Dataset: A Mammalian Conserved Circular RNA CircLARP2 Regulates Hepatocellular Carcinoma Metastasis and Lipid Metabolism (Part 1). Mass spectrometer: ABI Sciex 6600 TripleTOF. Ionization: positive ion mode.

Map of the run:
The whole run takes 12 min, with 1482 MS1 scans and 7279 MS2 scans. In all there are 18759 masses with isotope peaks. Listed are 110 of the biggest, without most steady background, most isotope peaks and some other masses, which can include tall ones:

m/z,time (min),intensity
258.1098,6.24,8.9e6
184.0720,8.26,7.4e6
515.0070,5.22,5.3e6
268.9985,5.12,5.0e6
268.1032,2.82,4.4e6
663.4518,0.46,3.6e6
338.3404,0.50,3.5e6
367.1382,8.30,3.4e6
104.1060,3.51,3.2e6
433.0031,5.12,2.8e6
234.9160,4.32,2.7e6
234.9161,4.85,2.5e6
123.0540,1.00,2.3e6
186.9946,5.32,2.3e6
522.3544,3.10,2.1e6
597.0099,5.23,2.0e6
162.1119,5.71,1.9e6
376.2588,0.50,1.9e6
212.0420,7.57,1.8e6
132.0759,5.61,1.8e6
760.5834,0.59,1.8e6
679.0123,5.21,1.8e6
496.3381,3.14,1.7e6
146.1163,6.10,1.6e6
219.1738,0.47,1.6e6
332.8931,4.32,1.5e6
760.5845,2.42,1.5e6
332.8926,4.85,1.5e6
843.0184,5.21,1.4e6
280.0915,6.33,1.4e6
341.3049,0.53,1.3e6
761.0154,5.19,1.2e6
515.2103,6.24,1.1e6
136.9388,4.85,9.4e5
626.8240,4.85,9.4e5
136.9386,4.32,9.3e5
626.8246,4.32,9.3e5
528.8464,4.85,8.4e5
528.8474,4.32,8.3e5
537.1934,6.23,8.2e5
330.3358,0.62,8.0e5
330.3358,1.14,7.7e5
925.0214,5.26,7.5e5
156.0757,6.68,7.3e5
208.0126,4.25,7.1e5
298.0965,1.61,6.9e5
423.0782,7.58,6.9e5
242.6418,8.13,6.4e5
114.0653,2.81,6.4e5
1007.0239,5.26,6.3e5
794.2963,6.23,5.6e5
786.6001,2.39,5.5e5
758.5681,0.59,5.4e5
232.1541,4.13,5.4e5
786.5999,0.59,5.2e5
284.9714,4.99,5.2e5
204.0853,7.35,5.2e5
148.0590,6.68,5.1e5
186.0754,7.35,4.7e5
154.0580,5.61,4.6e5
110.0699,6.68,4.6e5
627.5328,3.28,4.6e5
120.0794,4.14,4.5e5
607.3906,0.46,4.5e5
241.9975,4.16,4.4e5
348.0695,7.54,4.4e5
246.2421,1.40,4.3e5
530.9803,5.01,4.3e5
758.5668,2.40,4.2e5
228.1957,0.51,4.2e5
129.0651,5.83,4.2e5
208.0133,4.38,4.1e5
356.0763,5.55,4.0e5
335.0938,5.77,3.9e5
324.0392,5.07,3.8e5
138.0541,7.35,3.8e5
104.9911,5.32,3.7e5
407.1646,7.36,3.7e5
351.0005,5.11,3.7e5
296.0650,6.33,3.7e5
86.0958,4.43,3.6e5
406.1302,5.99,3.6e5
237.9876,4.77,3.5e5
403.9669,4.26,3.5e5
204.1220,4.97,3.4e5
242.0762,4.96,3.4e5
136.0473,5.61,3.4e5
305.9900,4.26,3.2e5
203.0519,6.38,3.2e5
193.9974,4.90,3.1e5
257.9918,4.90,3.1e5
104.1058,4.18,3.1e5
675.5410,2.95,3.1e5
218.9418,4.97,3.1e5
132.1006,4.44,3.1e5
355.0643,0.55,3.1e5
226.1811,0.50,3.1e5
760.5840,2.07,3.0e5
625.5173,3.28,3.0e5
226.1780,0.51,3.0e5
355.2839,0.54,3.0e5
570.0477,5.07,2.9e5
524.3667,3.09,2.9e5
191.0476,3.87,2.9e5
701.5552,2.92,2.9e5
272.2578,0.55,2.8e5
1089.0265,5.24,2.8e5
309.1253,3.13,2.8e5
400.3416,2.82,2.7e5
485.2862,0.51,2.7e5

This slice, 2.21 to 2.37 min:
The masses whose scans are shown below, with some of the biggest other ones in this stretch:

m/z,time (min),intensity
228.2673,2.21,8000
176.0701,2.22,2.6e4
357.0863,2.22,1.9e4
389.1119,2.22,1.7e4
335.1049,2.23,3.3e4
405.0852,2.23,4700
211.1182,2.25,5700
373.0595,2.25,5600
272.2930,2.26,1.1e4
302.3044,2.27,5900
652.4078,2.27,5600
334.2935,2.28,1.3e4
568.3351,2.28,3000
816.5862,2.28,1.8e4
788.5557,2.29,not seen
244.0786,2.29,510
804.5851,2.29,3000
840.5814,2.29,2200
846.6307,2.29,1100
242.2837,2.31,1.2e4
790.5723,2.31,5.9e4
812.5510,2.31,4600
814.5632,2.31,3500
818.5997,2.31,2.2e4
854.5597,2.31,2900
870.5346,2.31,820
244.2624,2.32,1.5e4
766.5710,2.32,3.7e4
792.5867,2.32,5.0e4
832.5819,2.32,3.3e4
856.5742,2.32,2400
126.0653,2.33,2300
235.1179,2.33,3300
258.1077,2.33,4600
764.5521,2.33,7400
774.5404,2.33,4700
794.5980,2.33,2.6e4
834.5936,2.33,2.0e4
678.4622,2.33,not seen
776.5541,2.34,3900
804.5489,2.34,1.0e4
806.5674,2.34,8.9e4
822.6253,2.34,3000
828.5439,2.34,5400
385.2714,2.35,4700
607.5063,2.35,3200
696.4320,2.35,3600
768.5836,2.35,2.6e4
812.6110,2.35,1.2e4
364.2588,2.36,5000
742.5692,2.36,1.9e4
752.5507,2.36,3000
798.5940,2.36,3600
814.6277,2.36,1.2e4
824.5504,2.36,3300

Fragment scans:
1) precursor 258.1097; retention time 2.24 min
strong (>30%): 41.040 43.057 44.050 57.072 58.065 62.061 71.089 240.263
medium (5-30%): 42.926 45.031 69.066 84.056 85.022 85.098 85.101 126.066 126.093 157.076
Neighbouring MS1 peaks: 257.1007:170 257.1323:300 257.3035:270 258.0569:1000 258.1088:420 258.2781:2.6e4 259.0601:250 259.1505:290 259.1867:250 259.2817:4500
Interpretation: Fragments with one fitting formula: 85.101 C6H13+, 62.061 C2H8NO+, 58.065 C3H8N+, 44.050 C2H6N+, 41.040 C3H5+. The spectrum may be mixed.

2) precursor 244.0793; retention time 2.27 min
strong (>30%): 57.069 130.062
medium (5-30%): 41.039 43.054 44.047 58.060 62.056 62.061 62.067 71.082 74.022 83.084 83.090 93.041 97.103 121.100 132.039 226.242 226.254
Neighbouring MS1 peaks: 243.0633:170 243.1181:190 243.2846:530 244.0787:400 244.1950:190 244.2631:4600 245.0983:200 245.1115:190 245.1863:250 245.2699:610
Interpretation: Fragments with one fitting formula: 62.061 C2H8NO+, 57.069 C4H9+, 43.054 C3H7+, 41.039 C3H5+. The spectrum may be mixed.

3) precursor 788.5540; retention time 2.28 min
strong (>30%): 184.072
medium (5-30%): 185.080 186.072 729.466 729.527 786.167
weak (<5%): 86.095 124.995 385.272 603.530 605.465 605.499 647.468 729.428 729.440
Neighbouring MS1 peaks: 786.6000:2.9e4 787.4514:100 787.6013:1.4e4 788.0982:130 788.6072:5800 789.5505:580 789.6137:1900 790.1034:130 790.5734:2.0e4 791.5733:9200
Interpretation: Best ion formula, uncertain: C44H80NNaO7P+. Another ion of the same compound would help confirm this.
Peak assignments:
- 185.080: C9H13O4+
- 186.072: C6H13NNaO4+
- 729.527: C44H74O6P+

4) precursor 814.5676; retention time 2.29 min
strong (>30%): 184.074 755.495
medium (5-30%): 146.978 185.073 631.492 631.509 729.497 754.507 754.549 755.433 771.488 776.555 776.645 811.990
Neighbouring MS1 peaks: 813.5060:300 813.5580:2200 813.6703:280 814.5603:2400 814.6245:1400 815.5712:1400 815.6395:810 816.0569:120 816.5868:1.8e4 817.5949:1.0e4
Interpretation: Neutral losses: C3H9N to 755.495, C2H4O2 to 754.549.

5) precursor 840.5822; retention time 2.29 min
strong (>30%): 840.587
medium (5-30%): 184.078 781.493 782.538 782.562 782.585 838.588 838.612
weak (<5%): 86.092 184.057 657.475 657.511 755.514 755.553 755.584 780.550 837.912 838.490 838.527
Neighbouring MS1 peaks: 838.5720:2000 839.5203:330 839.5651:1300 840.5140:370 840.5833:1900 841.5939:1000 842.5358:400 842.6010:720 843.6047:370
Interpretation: Best ion formula, uncertain: C48H84NNaO7P+. Another ion of the same compound would help confirm this.

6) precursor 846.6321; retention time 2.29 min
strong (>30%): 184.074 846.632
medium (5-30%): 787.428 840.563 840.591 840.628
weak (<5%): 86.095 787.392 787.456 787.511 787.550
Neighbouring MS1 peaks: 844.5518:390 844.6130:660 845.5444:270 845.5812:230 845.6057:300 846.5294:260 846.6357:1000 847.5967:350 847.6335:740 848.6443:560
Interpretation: ether phosphatidylcholine; PC O-42:7; C50H88NO7P; [M+H]+. Sum composition; the individual chains are not resolved.

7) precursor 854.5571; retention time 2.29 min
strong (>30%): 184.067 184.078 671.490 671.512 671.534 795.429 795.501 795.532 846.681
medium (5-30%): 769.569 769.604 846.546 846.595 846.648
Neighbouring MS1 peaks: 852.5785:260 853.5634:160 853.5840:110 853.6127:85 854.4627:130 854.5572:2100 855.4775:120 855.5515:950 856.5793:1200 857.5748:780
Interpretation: Best ion formula, uncertain: C48H82NNaO8P+. Another ion of the same compound would help confirm this.

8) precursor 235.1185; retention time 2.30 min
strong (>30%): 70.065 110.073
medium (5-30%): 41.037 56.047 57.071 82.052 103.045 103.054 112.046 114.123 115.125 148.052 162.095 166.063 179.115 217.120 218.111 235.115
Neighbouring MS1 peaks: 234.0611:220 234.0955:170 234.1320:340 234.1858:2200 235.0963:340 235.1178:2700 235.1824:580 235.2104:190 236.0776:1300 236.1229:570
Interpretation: [M+H]+ of C11H14N4O2; best candidate, uncertain: Cyclo(his-pro), O=C1C(Cc2cnc[nH]2)N=C(O)C2CCCN12.
Candidates for C11H14N4O2 [M+H]+, with the chance of each:
- Cyclo(his-pro), O=C1C(Cc2cnc[nH]2)N=C(O)C2CCCN12: 67%
- not listed: 33%
Peak assignments:
- 41.037: C3H5+ (loss of C8H10N4O2)
- 57.071: C4H9+ (loss of C7H6N4O2)
- 70.065: C4H8N+ (loss of C7H7N3O2)
- 103.054: C8H7+ (loss of C3H8N4O2)

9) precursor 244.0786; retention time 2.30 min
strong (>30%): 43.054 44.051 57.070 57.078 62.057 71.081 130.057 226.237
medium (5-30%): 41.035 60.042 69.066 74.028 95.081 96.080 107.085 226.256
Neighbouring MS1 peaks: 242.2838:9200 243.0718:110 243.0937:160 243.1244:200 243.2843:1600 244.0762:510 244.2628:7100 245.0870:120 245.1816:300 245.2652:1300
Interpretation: Fragments with one fitting formula: 57.070 C4H9+, 43.054 C3H7+. The spectrum may be mixed.

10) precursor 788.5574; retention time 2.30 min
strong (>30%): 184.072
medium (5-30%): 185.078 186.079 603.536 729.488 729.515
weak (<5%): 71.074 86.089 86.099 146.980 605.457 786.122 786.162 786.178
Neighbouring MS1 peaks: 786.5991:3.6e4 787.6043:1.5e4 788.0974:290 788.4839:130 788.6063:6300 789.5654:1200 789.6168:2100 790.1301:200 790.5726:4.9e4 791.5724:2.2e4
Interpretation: Best ion formula, uncertain: C44H80NNaO7P+. Another ion of the same compound would help confirm this.
Peak assignments:
- 729.488: C41H71NaO7P+ (loss of C3H9N)

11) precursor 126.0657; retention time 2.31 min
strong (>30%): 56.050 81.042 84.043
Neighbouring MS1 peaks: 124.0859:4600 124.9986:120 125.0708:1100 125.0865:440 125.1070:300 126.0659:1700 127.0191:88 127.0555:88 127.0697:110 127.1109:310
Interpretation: C5H8N3O+; most likely C5H7N3O as [M+H]+. No structure assigned.
Candidates for C5H7N3O [M+H]+, with the chance of each:
- 2-amino-4-hydroxy-6-methylpyrimidine, Cc1cc(O)nc(N)n1: 41%
- not listed: 59%
Peak assignments:
- 56.050: C3H6N+ (loss of C2H2N2O)
- 84.043: C4H6NO+ (loss of CH2N2)

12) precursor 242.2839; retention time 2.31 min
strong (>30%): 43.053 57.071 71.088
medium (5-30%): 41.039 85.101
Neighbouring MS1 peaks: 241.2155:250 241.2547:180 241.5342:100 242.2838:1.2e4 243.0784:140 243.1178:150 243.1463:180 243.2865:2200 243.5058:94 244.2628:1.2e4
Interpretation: Composition C16H36N+; not identified further. Class: Organonitrogen compounds.
Peak assignments:
- 41.039: C3H5+
- 57.071: C4H9+ (loss of C12H27N)
- 85.101: C6H13+ (loss of C10H23N)

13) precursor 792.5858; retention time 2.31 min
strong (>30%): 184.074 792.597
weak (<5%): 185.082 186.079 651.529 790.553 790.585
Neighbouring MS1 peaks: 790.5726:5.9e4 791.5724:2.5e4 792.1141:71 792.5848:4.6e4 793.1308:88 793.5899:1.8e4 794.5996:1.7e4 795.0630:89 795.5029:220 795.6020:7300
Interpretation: [M+H]+ of PC O-38:6, C46H82NO7P (rule-based lipid annotation).

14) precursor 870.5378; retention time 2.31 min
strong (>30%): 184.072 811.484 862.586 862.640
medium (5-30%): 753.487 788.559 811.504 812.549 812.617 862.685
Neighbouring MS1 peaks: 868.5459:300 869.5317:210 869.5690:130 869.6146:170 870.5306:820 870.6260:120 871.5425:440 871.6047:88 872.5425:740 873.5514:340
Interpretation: Elutes with scan 7, and the two masses fit one molecule, C48H82NO8P, as [M+Na]+ there and [M+K]+ here. Probably PC 40:7, C48H82NO8P, as [M+K]+. Another ion of the same compound would help confirm this.
Peak assignments:
- 811.504: C46H77KO7P+ (loss of C2H5NO)

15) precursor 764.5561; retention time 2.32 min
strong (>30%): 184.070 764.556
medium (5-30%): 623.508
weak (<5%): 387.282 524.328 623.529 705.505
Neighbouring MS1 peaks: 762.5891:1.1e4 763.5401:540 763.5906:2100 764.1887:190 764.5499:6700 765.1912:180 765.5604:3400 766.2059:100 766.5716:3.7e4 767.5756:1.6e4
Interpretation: Composition C42H80NNaO7P+; not identified further. Another ion of the same compound would help confirm this.

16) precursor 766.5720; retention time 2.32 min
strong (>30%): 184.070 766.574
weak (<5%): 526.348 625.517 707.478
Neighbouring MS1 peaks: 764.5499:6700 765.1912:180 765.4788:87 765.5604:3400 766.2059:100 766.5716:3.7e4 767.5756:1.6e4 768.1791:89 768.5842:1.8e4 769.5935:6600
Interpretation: Composition C44H81NO7P+; not identified further. A better scan would help confirm this.

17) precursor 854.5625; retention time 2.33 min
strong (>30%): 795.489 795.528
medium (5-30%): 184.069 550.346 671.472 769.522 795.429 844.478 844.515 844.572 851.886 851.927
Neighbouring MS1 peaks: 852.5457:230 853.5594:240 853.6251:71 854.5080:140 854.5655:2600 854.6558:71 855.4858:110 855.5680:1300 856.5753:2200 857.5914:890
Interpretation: Comes out with scan 14, and the two masses fit one molecule, C48H82NO8P, as [M+K]+ there and [M+Na]+ here. Lipid PC 40:7 (C48H82NO8P, [M+Na]+); chains and positions are not fixed. Another ion of the same compound would help confirm this.
Peak assignments:
- 795.489: C45H73NaO8P+ (loss of C3H9N)

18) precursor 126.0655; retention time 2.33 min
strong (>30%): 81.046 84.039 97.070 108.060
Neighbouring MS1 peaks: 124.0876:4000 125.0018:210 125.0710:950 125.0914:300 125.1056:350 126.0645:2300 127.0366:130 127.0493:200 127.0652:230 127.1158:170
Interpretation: C5H8N3O+; most likely C5H7N3O as [M+H]+. No structure assigned. Some main peaks are unassigned, so the spectrum may be mixed.

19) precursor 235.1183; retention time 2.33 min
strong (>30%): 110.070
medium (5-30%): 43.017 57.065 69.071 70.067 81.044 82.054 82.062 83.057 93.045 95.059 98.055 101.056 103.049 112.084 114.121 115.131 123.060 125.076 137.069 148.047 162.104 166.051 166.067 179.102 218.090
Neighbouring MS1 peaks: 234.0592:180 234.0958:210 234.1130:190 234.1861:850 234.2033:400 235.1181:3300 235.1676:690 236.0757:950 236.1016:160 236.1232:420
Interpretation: [M+H]+ of C11H14N4O2; best candidate, uncertain: Cyclo(his-pro), O=C1C(Cc2cnc[nH]2)N=C(O)C2CCCN12.
Candidates for C11H14N4O2 [M+H]+, with the chance of each:
- Cyclo(his-pro), O=C1C(Cc2cnc[nH]2)N=C(O)C2CCCN12: 56%
- not listed: 44%
Peak assignments:
- 69.071: C5H9+ (loss of C6H6N4O2)
- 81.044: C4H5N2+ (loss of C7H10N2O2)
- 93.045: C5H5N2+ (loss of C6H10N2O2)
- 95.059: C5H7N2+ (loss of C6H8N2O2)
- 103.049: C3H7N2O2+ (loss of C8H8N2)
- 110.070: C5H8N3+ (loss of C6H7NO2)
- 218.090: C11H12N3O2+ (loss of NH3)

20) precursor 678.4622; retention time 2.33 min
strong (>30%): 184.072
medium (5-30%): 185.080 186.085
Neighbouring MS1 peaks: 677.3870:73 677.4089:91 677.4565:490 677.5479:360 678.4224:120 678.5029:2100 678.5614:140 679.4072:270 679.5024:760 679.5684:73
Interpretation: Probably PC 27:1;O, C35H68NO9P, as [M+H]+.
Peak assignments:
- 184.072: C5H15NO4P+
- 185.080: C9H13O4+

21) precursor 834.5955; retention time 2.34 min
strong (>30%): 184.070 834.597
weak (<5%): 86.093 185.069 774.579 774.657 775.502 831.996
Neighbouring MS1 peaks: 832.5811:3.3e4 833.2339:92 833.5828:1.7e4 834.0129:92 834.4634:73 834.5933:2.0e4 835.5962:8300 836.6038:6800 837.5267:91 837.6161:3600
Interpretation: Best ion formula, uncertain: C48H85NO8P+. A better scan would help confirm this.

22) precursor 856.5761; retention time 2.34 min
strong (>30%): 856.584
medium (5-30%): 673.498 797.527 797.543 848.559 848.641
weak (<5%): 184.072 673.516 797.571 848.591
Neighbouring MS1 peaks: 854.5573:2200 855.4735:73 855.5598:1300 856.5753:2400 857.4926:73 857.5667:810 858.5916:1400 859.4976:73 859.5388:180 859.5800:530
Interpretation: Best ion formula, uncertain: C48H84NNaO8P+. Another ion of the same compound would help confirm this.

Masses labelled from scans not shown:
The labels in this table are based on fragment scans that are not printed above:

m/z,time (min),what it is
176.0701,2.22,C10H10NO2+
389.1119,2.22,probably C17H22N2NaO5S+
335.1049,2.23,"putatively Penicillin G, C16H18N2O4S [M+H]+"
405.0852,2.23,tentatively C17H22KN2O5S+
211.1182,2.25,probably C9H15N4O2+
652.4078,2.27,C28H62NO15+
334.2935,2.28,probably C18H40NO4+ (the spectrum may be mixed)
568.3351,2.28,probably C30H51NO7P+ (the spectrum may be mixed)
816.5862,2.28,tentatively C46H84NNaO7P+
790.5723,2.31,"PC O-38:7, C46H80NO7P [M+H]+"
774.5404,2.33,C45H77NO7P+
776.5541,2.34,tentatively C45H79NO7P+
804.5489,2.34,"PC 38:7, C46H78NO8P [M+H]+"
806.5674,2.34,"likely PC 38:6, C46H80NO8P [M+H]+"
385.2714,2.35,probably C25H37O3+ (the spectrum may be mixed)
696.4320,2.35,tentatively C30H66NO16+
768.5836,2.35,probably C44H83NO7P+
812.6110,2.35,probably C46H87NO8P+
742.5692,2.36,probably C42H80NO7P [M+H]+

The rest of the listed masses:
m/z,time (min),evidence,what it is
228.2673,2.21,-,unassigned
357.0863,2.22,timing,probably [M+Na]+ of the molecule that gives 335.1049 (putatively Penicillin G)
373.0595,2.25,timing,probably [M+K]+ of the molecule that gives 335.1049 (putatively Penicillin G)
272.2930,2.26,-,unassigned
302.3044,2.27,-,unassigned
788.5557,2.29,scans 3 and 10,"tentatively C44H80NNaO7P+ (not in the survey scan, so doubtful)"
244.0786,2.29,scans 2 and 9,unassigned
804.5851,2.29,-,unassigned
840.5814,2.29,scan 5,tentatively C48H84NNaO7P+
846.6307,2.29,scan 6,"PC O-42:7, C50H88NO7P [M+H]+"
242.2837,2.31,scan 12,C16H36N+
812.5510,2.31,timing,probably [M+Na]+ of the molecule that gives 790.5723 (PC O-38:7)
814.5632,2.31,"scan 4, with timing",probably [M+Na]+ of the molecule that gives 792.5867 (PC O-38:6)
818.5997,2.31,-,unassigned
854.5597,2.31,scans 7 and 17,"likely PC 40:7, C48H82NO8P [M+Na]+"
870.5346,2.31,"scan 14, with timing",probably [M+K]+ of the molecule that gives 854.5597 (likely PC 40:7)
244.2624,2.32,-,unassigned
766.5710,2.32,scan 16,probably C44H81NO7P+
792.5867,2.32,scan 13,"PC O-38:6, C46H82NO7P [M+H]+"
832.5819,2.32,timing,probably [M+H]+ of the molecule that gives 854.5597 (likely PC 40:7)
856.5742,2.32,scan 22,tentatively C48H84NNaO8P+
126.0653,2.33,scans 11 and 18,probably C5H7N3O [M+H]+
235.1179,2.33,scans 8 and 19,"tentatively Cyclo(his-pro), C11H14N4O2 [M+H]+"
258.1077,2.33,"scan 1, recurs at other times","unassigned (perhaps background, or a peak's tail)"
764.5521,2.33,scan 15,probably C42H80NNaO7P+
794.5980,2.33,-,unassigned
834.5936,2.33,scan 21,tentatively C48H85NO8P+
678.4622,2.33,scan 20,"likely PC 27:1;O, C35H68NO9P [M+H]+ (not in the survey scan, so doubtful)"
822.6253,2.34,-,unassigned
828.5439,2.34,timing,probably [M+Na]+ of the molecule that gives 806.5674 (likely PC 38:6)
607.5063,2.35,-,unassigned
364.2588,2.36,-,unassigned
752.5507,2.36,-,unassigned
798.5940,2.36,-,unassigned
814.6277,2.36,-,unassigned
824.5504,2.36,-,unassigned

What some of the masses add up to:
- At 2.23 min, 3 masses probably come from one molecule, putatively Penicillin G (C16H18N2O4S): 335.1049 [M+H]+, 357.0863 [M+Na]+ and 373.0595 [M+K]+.
- At 2.31 min, 3 masses probably come from one molecule, likely PC 40:7 (C48H82NO8P): 854.5597 [M+Na]+, 832.5819 [M+H]+ and 870.5346 [M+K]+.
- At 2.31 min, 2 masses probably come from one molecule, PC O-38:7 (C46H80NO7P): 790.5723 [M+H]+ and 812.5510 [M+Na]+.
- At 2.32 min, 2 masses probably come from one molecule, PC O-38:6 (C46H82NO7P): 792.5867 [M+H]+ and 814.5632 [M+Na]+.
- At 2.34 min, 2 masses probably come from one molecule, likely PC 38:6 (C46H80NO8P): 806.5674 [M+H]+ and 828.5439 [M+Na]+.